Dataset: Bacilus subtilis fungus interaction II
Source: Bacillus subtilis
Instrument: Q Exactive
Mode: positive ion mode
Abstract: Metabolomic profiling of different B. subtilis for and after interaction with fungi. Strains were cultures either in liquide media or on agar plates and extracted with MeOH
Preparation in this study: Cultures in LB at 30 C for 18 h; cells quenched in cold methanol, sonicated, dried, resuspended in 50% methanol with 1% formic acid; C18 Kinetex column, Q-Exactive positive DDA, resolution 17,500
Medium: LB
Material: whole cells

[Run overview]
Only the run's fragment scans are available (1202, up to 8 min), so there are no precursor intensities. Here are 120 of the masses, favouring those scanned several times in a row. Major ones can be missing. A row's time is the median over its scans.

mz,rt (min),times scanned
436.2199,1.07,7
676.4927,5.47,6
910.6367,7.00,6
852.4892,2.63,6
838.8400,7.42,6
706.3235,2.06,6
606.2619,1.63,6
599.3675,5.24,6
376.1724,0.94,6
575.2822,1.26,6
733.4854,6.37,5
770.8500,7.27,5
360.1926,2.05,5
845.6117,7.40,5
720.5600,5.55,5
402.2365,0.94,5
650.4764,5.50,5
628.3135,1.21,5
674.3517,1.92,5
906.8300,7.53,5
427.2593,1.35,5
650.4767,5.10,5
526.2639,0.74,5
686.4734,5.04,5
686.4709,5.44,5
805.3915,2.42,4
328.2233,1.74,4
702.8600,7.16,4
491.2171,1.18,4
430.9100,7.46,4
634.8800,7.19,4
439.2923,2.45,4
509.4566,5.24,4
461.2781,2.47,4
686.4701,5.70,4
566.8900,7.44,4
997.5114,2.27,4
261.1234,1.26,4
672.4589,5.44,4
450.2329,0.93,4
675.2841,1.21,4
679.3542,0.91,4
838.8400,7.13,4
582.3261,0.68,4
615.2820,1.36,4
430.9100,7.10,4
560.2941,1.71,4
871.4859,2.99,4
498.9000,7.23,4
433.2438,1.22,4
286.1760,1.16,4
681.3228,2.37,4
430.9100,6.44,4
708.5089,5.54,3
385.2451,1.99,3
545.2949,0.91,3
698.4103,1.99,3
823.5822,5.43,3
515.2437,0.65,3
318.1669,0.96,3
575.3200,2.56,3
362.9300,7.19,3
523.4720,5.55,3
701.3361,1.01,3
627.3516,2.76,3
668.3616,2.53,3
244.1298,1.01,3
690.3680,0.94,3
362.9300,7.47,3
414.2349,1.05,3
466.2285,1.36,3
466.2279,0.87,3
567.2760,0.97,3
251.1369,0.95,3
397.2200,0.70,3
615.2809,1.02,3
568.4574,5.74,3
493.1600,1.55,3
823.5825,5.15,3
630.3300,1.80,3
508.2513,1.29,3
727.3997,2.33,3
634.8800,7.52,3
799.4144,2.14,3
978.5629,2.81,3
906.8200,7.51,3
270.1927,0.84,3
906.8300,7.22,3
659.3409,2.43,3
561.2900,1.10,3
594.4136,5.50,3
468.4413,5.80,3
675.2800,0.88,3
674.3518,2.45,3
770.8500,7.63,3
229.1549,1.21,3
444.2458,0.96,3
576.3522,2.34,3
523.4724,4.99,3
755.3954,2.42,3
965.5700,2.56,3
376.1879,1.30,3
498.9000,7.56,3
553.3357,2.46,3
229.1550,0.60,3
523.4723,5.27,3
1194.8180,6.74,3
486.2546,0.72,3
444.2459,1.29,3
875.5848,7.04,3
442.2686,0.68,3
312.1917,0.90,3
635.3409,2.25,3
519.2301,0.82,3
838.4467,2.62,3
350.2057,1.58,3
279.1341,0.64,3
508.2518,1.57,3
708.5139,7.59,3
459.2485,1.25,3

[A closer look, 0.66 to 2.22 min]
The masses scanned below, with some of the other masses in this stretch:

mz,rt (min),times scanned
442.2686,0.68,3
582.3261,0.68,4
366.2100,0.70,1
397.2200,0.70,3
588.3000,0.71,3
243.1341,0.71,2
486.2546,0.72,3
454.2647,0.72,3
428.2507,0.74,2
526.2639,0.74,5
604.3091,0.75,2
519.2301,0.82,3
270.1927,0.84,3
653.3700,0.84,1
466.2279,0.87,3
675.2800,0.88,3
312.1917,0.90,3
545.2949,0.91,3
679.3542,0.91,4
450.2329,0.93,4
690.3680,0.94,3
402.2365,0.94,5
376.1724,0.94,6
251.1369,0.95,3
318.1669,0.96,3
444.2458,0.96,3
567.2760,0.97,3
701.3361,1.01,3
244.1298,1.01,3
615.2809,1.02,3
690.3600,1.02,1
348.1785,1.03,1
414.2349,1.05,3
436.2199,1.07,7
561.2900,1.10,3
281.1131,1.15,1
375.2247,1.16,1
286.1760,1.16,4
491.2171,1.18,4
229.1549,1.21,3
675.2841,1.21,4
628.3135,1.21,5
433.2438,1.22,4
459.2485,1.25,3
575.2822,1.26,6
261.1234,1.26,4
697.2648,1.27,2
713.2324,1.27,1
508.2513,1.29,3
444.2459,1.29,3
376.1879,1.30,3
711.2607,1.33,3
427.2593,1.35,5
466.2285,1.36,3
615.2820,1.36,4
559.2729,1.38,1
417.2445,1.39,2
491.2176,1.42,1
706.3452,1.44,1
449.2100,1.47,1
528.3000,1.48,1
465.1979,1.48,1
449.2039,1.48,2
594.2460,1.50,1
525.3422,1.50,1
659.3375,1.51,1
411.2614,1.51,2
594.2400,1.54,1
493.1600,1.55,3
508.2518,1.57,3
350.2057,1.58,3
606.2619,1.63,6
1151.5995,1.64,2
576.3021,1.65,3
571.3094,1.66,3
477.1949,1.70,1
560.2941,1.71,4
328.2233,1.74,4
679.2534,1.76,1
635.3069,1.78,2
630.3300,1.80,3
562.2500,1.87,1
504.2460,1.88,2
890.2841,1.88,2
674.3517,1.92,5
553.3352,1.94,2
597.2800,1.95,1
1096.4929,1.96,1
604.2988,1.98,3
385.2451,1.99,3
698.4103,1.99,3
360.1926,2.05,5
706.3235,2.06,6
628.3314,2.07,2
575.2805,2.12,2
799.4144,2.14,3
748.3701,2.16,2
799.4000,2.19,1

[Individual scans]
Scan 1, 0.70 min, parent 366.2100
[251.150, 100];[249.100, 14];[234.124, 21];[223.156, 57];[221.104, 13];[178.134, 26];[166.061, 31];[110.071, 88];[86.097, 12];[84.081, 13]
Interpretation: By mass alone: 110.071 C5H8N3+, 86.097 C5H12N+, 84.081 C5H10N+. Commonly read as 110.071 (histidine immonium), though other structures fit.

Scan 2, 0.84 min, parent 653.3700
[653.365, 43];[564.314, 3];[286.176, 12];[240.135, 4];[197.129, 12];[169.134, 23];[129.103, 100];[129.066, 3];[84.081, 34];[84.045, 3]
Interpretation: By mass alone: 169.134 C9H17N2O+, 129.103 C6H13N2O+, 84.081 C5H10N+. Commonly read as 84.081 (lysine or pipecolate immonium), though other structures fit.

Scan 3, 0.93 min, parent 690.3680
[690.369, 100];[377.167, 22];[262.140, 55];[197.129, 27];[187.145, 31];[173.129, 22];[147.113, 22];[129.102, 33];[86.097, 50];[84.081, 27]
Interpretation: Likely formula C29H51N7O12 ([M+H]+, ion C29H52N7O12+). Confidence 0.99.
Fragment ions: 690.369: precursor | 262.140: C10H20N3O5+ | 197.129: C10H17N2O2+ | 187.145: C9H19N2O2+ | 173.129: C8H17N2O2+ | 147.113: C6H15N2O2+ | 129.102: C6H13N2O+ | 86.097: C5H12N+ | 84.081: C5H10N+

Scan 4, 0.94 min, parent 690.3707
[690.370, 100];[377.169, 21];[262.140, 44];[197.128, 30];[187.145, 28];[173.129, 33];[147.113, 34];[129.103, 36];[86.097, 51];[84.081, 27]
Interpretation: Likely formula C29H51N7O12 ([M+H]+, ion C29H52N7O12+). Confidence 0.98.
Fragment ions: 690.370: precursor | 262.140: C10H20N3O5+ | 197.128: C10H17N2O2+ | 187.145: C9H19N2O2+ | 173.129: C8H17N2O2+ | 147.113: C6H15N2O2+ | 129.103: C6H13N2O+ | 86.097: C5H12N+ | 84.081: C5H10N+

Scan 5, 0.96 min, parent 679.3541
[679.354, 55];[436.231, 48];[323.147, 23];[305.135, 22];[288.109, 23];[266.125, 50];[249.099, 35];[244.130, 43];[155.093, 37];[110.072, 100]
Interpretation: Likely formula C29H46N10O9 ([M+H]+, ion C29H47N10O9+). Confidence 1.00. Likely class: Polypeptides.
Chance of each structure for C29H46N10O9 [M+H]+: CC(C)CC(NC(=O)CNC(=O)C(CCC(N)=O)NC(=O)C(N)Cc1cnc[nH]1)C(=O)N1CCCC1C(=O)NC(CCC(N)=O)C(=O)O: 42% | CCC(C)C(NC(=O)CNC(=O)C(CCC(N)=O)NC(=O)C(N)Cc1cnc[nH]1)C(=O)N1CCCC1C(=O)NC(CCC(N)=O)C(=O)O (in silico): 5% | not listed: 53%
Fragment ions: 679.354: precursor | 249.099: C11H13N4O3+ | 244.130: C10H18N3O4+ | 155.093: C6H11N4O+ | 110.072: C5H8N3+

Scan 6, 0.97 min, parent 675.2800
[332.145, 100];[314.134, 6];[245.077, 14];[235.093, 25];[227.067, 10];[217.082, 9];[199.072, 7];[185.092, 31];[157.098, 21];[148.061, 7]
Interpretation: Likely formula C27H42N6O14 ([M+H]+, ion C27H43N6O14+). Confidence 0.97. Likely class: Polypeptides.
Fragment ions: 245.077: C9H13N2O6+ | 235.093: C8H15N2O6+ | 227.067: C9H11N2O5+ | 217.082: C8H13N2O5+ | 185.092: C8H13N2O3+ | 157.098: C7H13N2O2+ | 148.061: C5H10NO4+

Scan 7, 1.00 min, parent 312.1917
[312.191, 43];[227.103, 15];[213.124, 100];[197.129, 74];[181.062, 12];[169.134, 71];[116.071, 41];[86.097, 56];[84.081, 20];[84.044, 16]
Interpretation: Likely formula C15H25N3O4 ([M+H]+, ion C15H26N3O4+). Confidence 0.81.
Fragment ions: 312.191: precursor | 227.103: C10H15N2O4+ loss of C5H11N | 213.124: C10H17N2O3+ loss of C5H9NO | 197.129: C10H17N2O2+ loss of C5H9NO2 | 181.062: C8H9N2O3+ loss of C7H17NO | 169.134: C9H17N2O+ loss of C6H9NO3 | 116.071: C5H10NO2+ loss of C10H16N2O2 | 86.097: C5H12N+ | 84.081: C5H10N+ | 84.044: C4H6NO+

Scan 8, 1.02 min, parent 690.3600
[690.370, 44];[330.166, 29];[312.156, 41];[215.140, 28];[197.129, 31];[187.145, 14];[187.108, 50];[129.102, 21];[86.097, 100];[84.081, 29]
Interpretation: Tentative formulas, best first: C35H52N3O11+, score 0.11. By mass alone: 129.102 C6H13N2O+, 86.097 C5H12N+, 84.081 C5H10N+. Commonly read as 86.097 (leucine or isoleucine immonium), 84.081 (lysine or pipecolate immonium), though other structures fit.

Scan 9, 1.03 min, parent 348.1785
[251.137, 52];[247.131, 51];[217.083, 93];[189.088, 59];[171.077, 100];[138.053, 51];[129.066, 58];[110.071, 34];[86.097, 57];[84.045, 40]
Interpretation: By mass alone: 171.077 C7H11N2O3+, 129.066 C5H9N2O2+, 110.071 C5H8N3+, 86.097 C5H12N+, 84.045 C4H6NO+. Commonly read as 110.071 (histidine immonium), 86.097 (leucine or isoleucine immonium), 84.045 (glutamate or glutamine fragment), though other structures fit.

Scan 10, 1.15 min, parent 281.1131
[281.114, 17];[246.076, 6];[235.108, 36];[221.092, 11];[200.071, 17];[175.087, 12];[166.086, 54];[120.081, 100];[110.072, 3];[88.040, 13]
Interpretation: [M+H]+, C13H16N2O5, NC(CC(=O)O)C(O)=NC(Cc1ccccc1)C(=O)O, Asp-Phe [level 2]. (Organic acids and derivatives > Carboxylic acids and derivatives).
Fragment ions: 281.114: precursor | 246.076: C13H12NO4+ loss of H2O + NH3 | 235.108: C12H15N2O3+ loss of CH2O2 | 221.092: C11H13N2O3+ (piece *C(N)C(O)=NC(Cc1ccccc1)C(=O)O) | 200.071: C12H10NO2+ | 175.087: C10H11N2O+ loss of C3H6O4 | 166.086: C9H12NO2+ loss of C4H5NO3 | 120.081: C8H10N+ phenylalanine immonium | 88.040: C3H6NO2+ loss of C10H11NO3

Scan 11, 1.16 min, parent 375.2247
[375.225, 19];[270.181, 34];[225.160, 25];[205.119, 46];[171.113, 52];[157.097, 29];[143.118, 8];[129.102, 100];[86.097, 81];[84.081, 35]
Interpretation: Likely formula C16H30N4O6 ([M+H]+, ion C16H31N4O6+). Confidence 0.99. Likely class: Polypeptides.
Chance of each structure for C16H30N4O6 [M+H]+: CCC(C)C(N)C(=O)NCC(=O)NC(C(=O)NC(CO)C(=O)O)C(C)C (in silico): 6% | CC(C)CC(N)C(=O)NCC(=O)NC(C(=O)NC(CO)C(=O)O)C(C)C (in silico): 5% | not listed: 89%
Fragment ions: 375.225: precursor | 270.181: C13H24N3O3+ loss of C3H7NO3 | 225.160: C12H21N2O2+ loss of C4H10N2O4 | 205.119: C8H17N2O4+ loss of C8H14N2O2 | 171.113: C8H15N2O2+ | 157.097: C7H13N2O2+ | 143.118: C7H15N2O+ | 129.102: C6H13N2O+ | 86.097: C5H12N+ | 84.081: C5H10N+

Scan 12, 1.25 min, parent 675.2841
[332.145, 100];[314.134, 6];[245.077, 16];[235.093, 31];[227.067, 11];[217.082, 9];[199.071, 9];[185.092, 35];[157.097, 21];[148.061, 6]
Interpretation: Likely formula C27H42N6O14 ([M+H]+, ion C27H43N6O14+). Confidence 0.97. Likely class: Polypeptides.
Fragment ions: 245.077: C9H13N2O6+ | 235.093: C8H15N2O6+ | 227.067: C9H11N2O5+ | 217.082: C8H13N2O5+ | 199.071: C8H11N2O4+ | 185.092: C8H13N2O3+ | 157.097: C7H13N2O2+ | 148.061: C5H10NO4+

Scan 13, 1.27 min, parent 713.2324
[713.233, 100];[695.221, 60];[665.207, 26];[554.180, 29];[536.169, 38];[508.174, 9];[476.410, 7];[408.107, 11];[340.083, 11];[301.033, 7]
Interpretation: Formula C31H33FN8O11 ([M+H]+), rings plus double bonds: 19. No structure assigned.
Fragment ions: 713.233: precursor | 695.221: C31H32FN8O10+ loss of H2O | 665.207: C30H31N7O11+•

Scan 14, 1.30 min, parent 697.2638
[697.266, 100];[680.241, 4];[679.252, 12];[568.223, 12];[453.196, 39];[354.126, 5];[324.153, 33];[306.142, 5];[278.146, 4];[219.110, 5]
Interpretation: Elutes with scan 12, and the two masses fit one molecule, C27H42N6O14, as [M+H]+ there and [M+Na]+ here. So this ion is probably C27H42N6NaO14+.
Fragment ions: 697.266: precursor | 680.241: C27H39N5NaO14+ loss of NH3 | 568.223: C22H35N5NaO11+ loss of C5H7NO3 | 278.146: C9H20N5O5+ | 219.110: C10H16N2NaO2+

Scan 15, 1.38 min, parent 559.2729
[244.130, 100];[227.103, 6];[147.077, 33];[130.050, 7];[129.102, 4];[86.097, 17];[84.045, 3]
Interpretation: Ion formula C23H39N6O10+; adduct and structure open. Confidence 0.99. Likely class: Polypeptides.
Fragment ions: 244.130: C10H18N3O4+ | 227.103: C10H15N2O4+ | 147.077: C5H11N2O3+ | 130.050: C5H8NO3+ | 86.097: C5H12N+

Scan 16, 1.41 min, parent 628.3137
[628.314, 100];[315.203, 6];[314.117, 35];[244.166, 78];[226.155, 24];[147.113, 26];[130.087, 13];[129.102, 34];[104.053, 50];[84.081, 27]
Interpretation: Likely formula C27H45N7O8S ([M+H]+, ion C27H46N7O8S+). Confidence 0.96. Likely class: Polypeptides.
Chance of each structure for C27H45N7O8S [M+H]+: CSCCC(NC(=O)C(C)NC(=O)C1CCC(=O)N1)C(=O)NC(C)C(=O)N1CCCC1C(=O)NC(CCCCN)C(=O)O (in silico): 20% | not listed: 80%
Fragment ions: 628.314: precursor | 315.203: C14H27N4O4+ | 244.166: C11H22N3O3+ | 226.155: C11H20N3O2+ | 147.113: C6H15N2O2+ | 130.087: C6H12NO2+ | 129.102: C6H13N2O+ | 104.053: C4H10NS+ | 84.081: C5H10N+

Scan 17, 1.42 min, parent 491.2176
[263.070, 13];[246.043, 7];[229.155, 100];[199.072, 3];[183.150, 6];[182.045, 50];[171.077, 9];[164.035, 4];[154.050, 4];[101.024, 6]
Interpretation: Ion formula C20H35N4O8S+; adduct and structure open. Confidence 1.00. Likely class: Polypeptides.
Fragment ions: 246.043: C9H12NO5S+ | 229.155: C11H21N2O3+ | 183.150: C10H19N2O+ | 182.045: C8H8NO4+ | 171.077: C7H11N2O3+ | 164.035: C8H6NO3+ | 101.024: C4H5O3+

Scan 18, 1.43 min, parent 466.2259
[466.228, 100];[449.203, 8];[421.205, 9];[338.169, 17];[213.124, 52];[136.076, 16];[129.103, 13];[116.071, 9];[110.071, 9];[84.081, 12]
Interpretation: Likely formula C19H33N5O7 ([M+Na]+, ion C19H33N5NaO7+). Confidence 0.87.
Fragment ions: 466.228: precursor | 449.203: C19H30N4NaO7+ loss of NH3 | 421.205: C18H30N4NaO6+ loss of CH3NO | 213.124: C10H17N2O3+ | 136.076: C8H10NO+ | 129.103: C6H13N2O+ | 116.071: C5H10NO2+ | 110.071: C5H8N3+ | 84.081: C5H10N+

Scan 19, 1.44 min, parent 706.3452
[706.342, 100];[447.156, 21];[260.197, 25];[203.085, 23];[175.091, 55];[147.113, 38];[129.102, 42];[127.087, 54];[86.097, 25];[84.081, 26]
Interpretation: Likely formula C29H51N7O11S ([M+H]+, ion C29H52N7O11S+). Confidence 0.97. Likely class: Polypeptides.
Fragment ions: 706.342: precursor | 447.156: C17H27N4O8S+ | 260.197: C12H26N3O3+ | 175.091: C7H15N2OS+ | 147.113: C6H15N2O2+ | 129.102: C6H13N2O+ | 127.087: C6H11N2O+ | 86.097: C5H12N+ | 84.081: C5H10N+

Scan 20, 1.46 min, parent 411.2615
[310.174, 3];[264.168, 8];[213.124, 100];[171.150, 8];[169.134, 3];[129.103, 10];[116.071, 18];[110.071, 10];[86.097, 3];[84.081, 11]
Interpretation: [M+H]+ of C20H34N4O5; a weak lead is CC(C)C(N)C(=O)NC(C(=O)N1CCCC1C(=O)N1CCCC1C(=O)O)C(C)C or something close to it. Confidence 0.69.
Fragment ions: 213.124: C10H17N2O3+ loss of C10H18N2O2 | 171.150: C9H19N2O+ | 129.103: C6H13N2O+ | 116.071: C5H10NO2+ | 110.071: C5H8N3+ | 84.081: C5H10N+

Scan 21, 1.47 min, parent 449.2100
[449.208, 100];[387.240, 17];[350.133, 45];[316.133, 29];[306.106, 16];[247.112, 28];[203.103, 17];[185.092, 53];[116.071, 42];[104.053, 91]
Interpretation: Tentative formulas, best first: C23H33N2O5S+, score 0.09. By mass alone: 116.071 C5H10NO2+.

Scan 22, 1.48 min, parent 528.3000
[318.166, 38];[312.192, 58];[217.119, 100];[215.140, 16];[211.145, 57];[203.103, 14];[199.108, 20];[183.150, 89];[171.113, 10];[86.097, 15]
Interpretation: Likely formula C24H41N5O8 ([M+H]+, ion C24H42N5O8+). Confidence 1.00. Likely class: Polypeptides.
Chance of each structure for C24H41N5O8 [M+H]+: CC(C)CC(NC(=O)C1CCCN1)C(=O)NC(C(=O)N1CCCC1C(=O)NC(C(=O)O)C(C)O)C(C)O (in silico): 13% | CCC(C)C(NC(=O)C1CCCN1)C(=O)NC(C(=O)N1CCCC1C(=O)NC(C(=O)O)C(C)O)C(C)O (in silico): 5% | not listed: 82%
Fragment ions: 318.166: C13H24N3O6+ | 312.192: C15H26N3O4+ | 217.119: C9H17N2O4+ | 215.140: C10H19N2O3+ | 211.145: C11H19N2O2+ | 203.103: C8H15N2O4+ | 199.108: C9H15N2O3+ | 183.150: C10H19N2O+ | 171.113: C8H15N2O2+ | 86.097: C5H12N+

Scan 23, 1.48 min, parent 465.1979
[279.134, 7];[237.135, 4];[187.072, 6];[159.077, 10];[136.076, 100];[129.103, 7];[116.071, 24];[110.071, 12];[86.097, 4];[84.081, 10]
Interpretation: Likely formula C21H28N4O8 ([M+H]+, ion C21H29N4O8+). Confidence 0.99.
Fragment ions: 279.134: C14H19N2O4+ loss of C7H10N2O4 | 187.072: C7H11N2O4+ | 159.077: C6H11N2O3+ | 136.076: C8H10NO+ | 129.103: C6H13N2O+ | 116.071: C5H10NO2+ | 110.071: C5H8N3+ | 84.081: C5H10N+

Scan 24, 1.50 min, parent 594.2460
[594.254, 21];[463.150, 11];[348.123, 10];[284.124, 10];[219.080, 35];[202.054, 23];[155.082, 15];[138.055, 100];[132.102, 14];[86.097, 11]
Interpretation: Likely formula C23H39N5O11S ([M+H]+, ion C23H40N5O11S+). Confidence 0.95.
Fragment ions: 463.150: C17H27N4O9S+ loss of C6H13NO2 | 348.123: C13H22N3O6S+ | 284.124: C12H18N3O5+ | 202.054: C8H12NO3S+ | 155.082: C7H11N2O2+ | 138.055: C7H8NO2+ | 132.102: C6H14NO2+ | 86.097: C5H12N+

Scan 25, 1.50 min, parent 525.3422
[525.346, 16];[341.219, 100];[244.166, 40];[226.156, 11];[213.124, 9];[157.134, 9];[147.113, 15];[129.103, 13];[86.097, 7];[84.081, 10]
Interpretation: Likely formula C25H44N6O6 ([M+H]+, ion C25H45N6O6+). Confidence 0.99. Likely class: Polypeptides.
Chance of each structure for C25H44N6O6 [M+H]+: CCC(C)C(NC(=O)C(C)N)C(=O)N1CCCC1C(=O)N1CCCC1C(=O)NC(CCCCN)C(=O)O (in silico): 15% | CC(C)CC(NC(=O)C(C)N)C(=O)N1CCCC1C(=O)N1CCCC1C(=O)NC(CCCCN)C(=O)O (in silico): 9% | not listed: 76%
Fragment ions: 525.346: precursor | 341.219: C16H29N4O4+ loss of C9H16N2O2 | 244.166: C11H22N3O3+ | 226.156: C11H20N3O2+ | 213.124: C10H17N2O3+ | 157.134: C8H17N2O+ | 147.113: C6H15N2O2+ | 129.103: C6H13N2O+ | 86.097: C5H12N+ | 84.081: C5H10N+

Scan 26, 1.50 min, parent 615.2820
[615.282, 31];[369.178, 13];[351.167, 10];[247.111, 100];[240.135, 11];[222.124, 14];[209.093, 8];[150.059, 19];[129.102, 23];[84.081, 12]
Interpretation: Likely formula C26H42N6O9S ([M+H]+, ion C26H43N6O9S+). Confidence 0.96. Likely class: Polypeptides.
Chance of each structure for C26H42N6O9S [M+H]+: CSCCC(NC(=O)C1CCCN1C(=O)C(CCC(=O)O)NC(=O)C(CCCCN)NC(=O)C1CCC(=O)N1)C(=O)O (in silico): 23% | not listed: 77%
Fragment ions: 615.282: precursor | 369.178: C16H25N4O6+ | 351.167: C16H23N4O5+ | 240.135: C11H18N3O3+ | 222.124: C11H16N3O2+ | 209.093: C10H13N2O3+ | 150.059: C5H12NO2S+ | 129.102: C6H13N2O+ | 84.081: C5H10N+

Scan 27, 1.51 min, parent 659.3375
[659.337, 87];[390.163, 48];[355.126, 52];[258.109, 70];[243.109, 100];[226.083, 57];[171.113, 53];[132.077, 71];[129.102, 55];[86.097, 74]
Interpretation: Likely formula C27H46N8O11 ([M+H]+, ion C27H47N8O11+). Confidence 0.99. Likely class: Polypeptides.
Fragment ions: 659.337: precursor | 390.163: C14H24N5O8+ | 258.109: C10H16N3O5+ | 243.109: C9H15N4O4+ | 171.113: C8H15N2O2+ | 132.077: C4H10N3O2+ | 129.102: C6H13N2O+ | 86.097: C5H12N+

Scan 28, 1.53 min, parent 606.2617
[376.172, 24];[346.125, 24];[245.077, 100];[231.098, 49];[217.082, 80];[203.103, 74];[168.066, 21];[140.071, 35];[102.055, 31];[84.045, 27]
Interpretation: Likely formula C24H39N5O13 ([M+H]+, ion C24H40N5O13+). Confidence 0.95.
Fragment ions: 376.172: C15H26N3O8+ | 346.125: C13H20N3O8+ | 245.077: C9H13N2O6+ | 231.098: C9H15N2O5+ | 217.082: C8H13N2O5+ | 203.103: C8H15N2O4+ | 168.066: C8H10NO3+ | 140.071: C7H10NO2+ | 102.055: C4H8NO2+ | 84.045: C4H6NO+

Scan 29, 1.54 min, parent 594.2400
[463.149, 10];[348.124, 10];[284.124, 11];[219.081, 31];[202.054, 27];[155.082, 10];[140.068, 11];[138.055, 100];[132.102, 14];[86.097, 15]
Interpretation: By mass alone: 138.055 C7H8NO2+, 132.102 C6H14NO2+, 86.097 C5H12N+. Commonly read as 86.097 (leucine or isoleucine immonium), though other structures fit.

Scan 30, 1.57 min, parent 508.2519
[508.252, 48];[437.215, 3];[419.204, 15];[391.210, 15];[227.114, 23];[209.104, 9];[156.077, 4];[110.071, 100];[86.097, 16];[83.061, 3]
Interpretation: Likely formula C22H33N7O7 ([M+H]+, ion C22H34N7O7+). Confidence 0.96. Likely class: Polypeptides.
Chance of each structure for C22H33N7O7 [M+H]+: CCC(C)C(NC(=O)CNC(=O)C1CCC(=O)N1)C(=O)NC(Cc1cnc[nH]1)C(=O)NC(C)C(=O)O (in silico): 21% | not listed: 79%
Fragment ions: 508.252: precursor | 419.204: C19H27N6O5+ loss of C3H7NO2 | 391.210: C18H27N6O4+ loss of C4H7NO3 | 227.114: C9H15N4O3+ | 209.104: C9H13N4O2+ | 110.071: C5H8N3+ | 86.097: C5H12N+

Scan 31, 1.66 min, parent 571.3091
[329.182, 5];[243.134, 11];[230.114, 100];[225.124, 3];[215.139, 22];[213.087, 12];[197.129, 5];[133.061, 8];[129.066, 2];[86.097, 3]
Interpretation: Likely formula C25H42N6O9 ([M+H]+, ion C25H43N6O9+). Confidence 0.98. Likely class: Polypeptides.
Chance of each structure for C25H42N6O9 [M+H]+: CCC(C)C(NC(=O)C(N)CCC(=O)O)C(=O)NC(C(=O)N1CCCC1C(=O)NC(CC(N)=O)C(=O)O)C(C)C: 49% | not listed: 51%
Fragment ions: 243.134: C11H19N2O4+ | 230.114: C9H16N3O4+ | 215.139: C10H19N2O3+ | 213.087: C9H13N2O4+ | 197.129: C10H17N2O2+ | 133.061: C4H9N2O3+

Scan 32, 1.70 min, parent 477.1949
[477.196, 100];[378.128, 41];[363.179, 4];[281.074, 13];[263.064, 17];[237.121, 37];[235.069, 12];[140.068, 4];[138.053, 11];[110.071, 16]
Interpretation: Likely formula C20H30N4O8 ([M+Na]+, ion C20H30N4NaO8+). Confidence 0.92.
Chance of each structure for C20H30N4O8 [M+Na]+: CC(C)C(NC(=O)C1CCCN1C(=O)C(CCC(=O)O)NC(=O)C1CCC(=O)N1)C(=O)O (in silico): 21% | not listed: 79%
Fragment ions: 477.196: precursor | 378.128: C15H21N3NaO7+ loss of C5H9NO | 237.121: C10H18N2NaO3+ | 235.069: C9H12N2NaO4+ | 140.068: C5H11NNaO2+ | 138.053: C5H9NNaO2+ | 110.071: C5H8N3+

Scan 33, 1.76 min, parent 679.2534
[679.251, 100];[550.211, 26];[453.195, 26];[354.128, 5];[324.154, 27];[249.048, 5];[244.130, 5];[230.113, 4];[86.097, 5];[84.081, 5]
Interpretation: Precursor loses C5H7NO3 to 550.211. By mass alone: 86.097 C5H12N+, 84.081 C5H10N+. Commonly read as 86.097 (leucine or isoleucine immonium), 84.081 (lysine or pipecolate immonium), though other structures fit.

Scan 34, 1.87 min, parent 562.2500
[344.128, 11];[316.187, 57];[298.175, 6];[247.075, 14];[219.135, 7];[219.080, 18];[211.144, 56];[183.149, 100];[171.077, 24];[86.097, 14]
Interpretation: By mass alone: 171.077 C7H11N2O3+, 86.097 C5H12N+.

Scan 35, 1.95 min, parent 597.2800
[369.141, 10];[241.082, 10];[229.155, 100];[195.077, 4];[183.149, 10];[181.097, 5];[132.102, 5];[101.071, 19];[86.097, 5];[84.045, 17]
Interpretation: By mass alone: 132.102 C6H14NO2+, 101.071 C4H9N2O+, 84.045 C4H6NO+. Commonly read as 84.045 (glutamate or glutamine fragment), though other structures fit.

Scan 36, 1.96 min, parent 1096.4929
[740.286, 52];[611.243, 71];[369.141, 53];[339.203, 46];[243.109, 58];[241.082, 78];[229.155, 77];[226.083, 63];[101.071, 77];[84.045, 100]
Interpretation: By mass alone: 101.071 C4H9N2O+, 84.045 C4H6NO+. Commonly read as 84.045 (glutamate or glutamine fragment), though other structures fit.

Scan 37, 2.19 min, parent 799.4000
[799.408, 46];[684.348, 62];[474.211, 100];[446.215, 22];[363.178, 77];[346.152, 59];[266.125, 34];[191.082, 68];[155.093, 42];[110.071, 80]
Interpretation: By mass alone: 155.093 C6H11N4O+, 110.071 C5H8N3+. Commonly read as 110.071 (histidine immonium), though other structures fit.

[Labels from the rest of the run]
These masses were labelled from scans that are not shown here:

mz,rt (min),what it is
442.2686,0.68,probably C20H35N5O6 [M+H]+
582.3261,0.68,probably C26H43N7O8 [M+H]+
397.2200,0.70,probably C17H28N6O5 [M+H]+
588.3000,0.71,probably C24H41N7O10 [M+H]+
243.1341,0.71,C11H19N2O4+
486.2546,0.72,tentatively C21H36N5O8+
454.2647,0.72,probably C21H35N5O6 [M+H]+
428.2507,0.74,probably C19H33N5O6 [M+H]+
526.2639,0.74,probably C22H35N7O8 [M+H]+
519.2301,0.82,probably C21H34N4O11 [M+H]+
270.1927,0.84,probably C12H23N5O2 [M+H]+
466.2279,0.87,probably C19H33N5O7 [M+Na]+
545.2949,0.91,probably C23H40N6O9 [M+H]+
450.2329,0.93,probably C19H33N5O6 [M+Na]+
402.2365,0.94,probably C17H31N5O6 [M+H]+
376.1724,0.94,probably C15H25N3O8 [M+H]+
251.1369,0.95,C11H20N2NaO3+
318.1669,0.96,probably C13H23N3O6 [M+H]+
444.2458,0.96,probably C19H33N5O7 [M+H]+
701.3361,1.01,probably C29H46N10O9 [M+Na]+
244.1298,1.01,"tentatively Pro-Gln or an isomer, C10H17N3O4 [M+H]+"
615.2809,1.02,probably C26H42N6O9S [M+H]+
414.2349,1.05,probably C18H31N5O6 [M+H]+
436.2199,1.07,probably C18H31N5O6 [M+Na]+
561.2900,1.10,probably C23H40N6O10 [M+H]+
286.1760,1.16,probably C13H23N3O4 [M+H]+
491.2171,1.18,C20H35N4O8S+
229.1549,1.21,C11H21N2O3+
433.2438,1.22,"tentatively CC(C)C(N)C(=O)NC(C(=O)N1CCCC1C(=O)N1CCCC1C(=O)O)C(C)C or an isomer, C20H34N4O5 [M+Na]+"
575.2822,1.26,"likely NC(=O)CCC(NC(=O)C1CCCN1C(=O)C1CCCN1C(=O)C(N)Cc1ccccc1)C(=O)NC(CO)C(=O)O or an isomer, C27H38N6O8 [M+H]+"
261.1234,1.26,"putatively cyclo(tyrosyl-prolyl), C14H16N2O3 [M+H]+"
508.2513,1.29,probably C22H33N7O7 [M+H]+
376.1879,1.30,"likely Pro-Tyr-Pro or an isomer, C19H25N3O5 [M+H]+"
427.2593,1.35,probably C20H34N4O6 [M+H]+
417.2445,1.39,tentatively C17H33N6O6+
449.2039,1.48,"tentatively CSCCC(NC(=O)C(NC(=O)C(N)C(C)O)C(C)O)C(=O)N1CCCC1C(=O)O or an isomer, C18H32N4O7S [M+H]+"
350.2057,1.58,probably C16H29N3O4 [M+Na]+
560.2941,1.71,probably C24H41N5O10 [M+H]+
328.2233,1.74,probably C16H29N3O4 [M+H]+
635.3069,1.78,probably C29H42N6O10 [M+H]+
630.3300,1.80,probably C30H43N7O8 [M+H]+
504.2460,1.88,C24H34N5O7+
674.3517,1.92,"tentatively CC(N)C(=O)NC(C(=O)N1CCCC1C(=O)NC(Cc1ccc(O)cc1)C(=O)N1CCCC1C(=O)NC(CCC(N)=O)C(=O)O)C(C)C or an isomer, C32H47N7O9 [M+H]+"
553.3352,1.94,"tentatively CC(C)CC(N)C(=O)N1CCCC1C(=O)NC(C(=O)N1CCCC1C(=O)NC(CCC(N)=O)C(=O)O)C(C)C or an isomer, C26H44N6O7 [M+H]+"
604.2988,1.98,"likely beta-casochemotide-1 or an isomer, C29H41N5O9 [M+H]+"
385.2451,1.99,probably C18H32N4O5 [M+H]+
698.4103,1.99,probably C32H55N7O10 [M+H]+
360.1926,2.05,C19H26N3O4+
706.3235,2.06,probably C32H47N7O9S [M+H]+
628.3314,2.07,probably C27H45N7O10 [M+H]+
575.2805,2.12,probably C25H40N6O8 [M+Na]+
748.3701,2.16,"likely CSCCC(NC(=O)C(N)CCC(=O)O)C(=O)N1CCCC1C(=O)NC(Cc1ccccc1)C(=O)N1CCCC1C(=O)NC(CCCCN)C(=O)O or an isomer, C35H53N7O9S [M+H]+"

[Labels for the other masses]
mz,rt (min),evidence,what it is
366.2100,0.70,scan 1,unknown
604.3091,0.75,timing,probably [M+Na]+ of the molecule that gives 582.3261 (C26H43N7O8)
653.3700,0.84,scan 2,unknown
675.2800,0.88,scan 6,probably C27H42N6O14 [M+H]+
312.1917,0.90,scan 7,probably C15H25N3O4 [M+H]+
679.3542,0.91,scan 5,probably C29H46N10O9 [M+H]+
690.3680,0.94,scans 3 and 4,probably C29H51N7O12 [M+H]+
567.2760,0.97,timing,probably [M+Na]+ of the molecule that gives 545.2949 (C23H40N6O9)
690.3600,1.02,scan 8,unknown
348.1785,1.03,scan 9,unknown
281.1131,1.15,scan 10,"putatively Asp-Phe, C13H16N2O5 [M+H]+"
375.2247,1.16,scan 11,probably C16H30N4O6 [M+H]+
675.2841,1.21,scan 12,probably C27H42N6O14 [M+H]+
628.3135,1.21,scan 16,probably C27H45N7O8S [M+H]+
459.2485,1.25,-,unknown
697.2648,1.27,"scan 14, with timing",probably [M+Na]+ of the molecule that gives 675.2841 (C27H42N6O14)
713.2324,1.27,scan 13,probably C31H33FN8O11 [M+H]+
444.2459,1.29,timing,probably [M+H]+ of the molecule that gives 466.2285 (C19H33N5O7)
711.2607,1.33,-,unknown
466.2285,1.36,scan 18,probably C19H33N5O7 [M+Na]+
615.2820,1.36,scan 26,probably C26H42N6O9S [M+H]+
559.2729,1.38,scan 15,C23H39N6O10+
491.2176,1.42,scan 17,C20H35N4O8S+
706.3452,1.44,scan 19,probably C29H51N7O11S [M+H]+
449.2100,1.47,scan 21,unknown
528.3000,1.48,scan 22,probably C24H41N5O8 [M+H]+
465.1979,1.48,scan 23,probably C21H28N4O8 [M+H]+
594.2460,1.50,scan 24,probably C23H39N5O11S [M+H]+
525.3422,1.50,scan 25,probably C25H44N6O6 [M+H]+
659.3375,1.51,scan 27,probably C27H46N8O11 [M+H]+
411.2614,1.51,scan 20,"tentatively CC(C)C(N)C(=O)NC(C(=O)N1CCCC1C(=O)N1CCCC1C(=O)O)C(C)C or an isomer, C20H34N4O5 [M+H]+"
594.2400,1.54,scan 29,unknown
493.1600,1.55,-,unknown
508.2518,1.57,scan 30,probably C22H33N7O7 [M+H]+
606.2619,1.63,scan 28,probably C24H39N5O13 [M+H]+
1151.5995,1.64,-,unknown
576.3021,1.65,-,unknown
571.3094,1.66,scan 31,probably C25H42N6O9 [M+H]+
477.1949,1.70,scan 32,probably C20H30N4O8 [M+Na]+
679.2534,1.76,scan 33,unknown
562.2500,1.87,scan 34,unknown
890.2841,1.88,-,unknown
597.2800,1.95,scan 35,unknown
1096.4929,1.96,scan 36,unknown
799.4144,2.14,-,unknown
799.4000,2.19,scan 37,unknown

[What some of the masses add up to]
- At 0.68 min, 2 masses probably come from one molecule, C26H43N7O8: 582.3261 [M+H]+ and 604.3091 [M+Na]+.
- At 0.91 min, 2 masses probably come from one molecule, C23H40N6O9: 545.2949 [M+H]+ and 567.2760 [M+Na]+.
- At 1.21 min, 2 masses probably come from one molecule, C27H42N6O14: 675.2841 [M+H]+ and 697.2648 [M+Na]+.
- At 1.36 min, 2 masses probably come from one molecule, C19H33N5O7: 466.2285 [M+Na]+ and 444.2459 [M+H]+.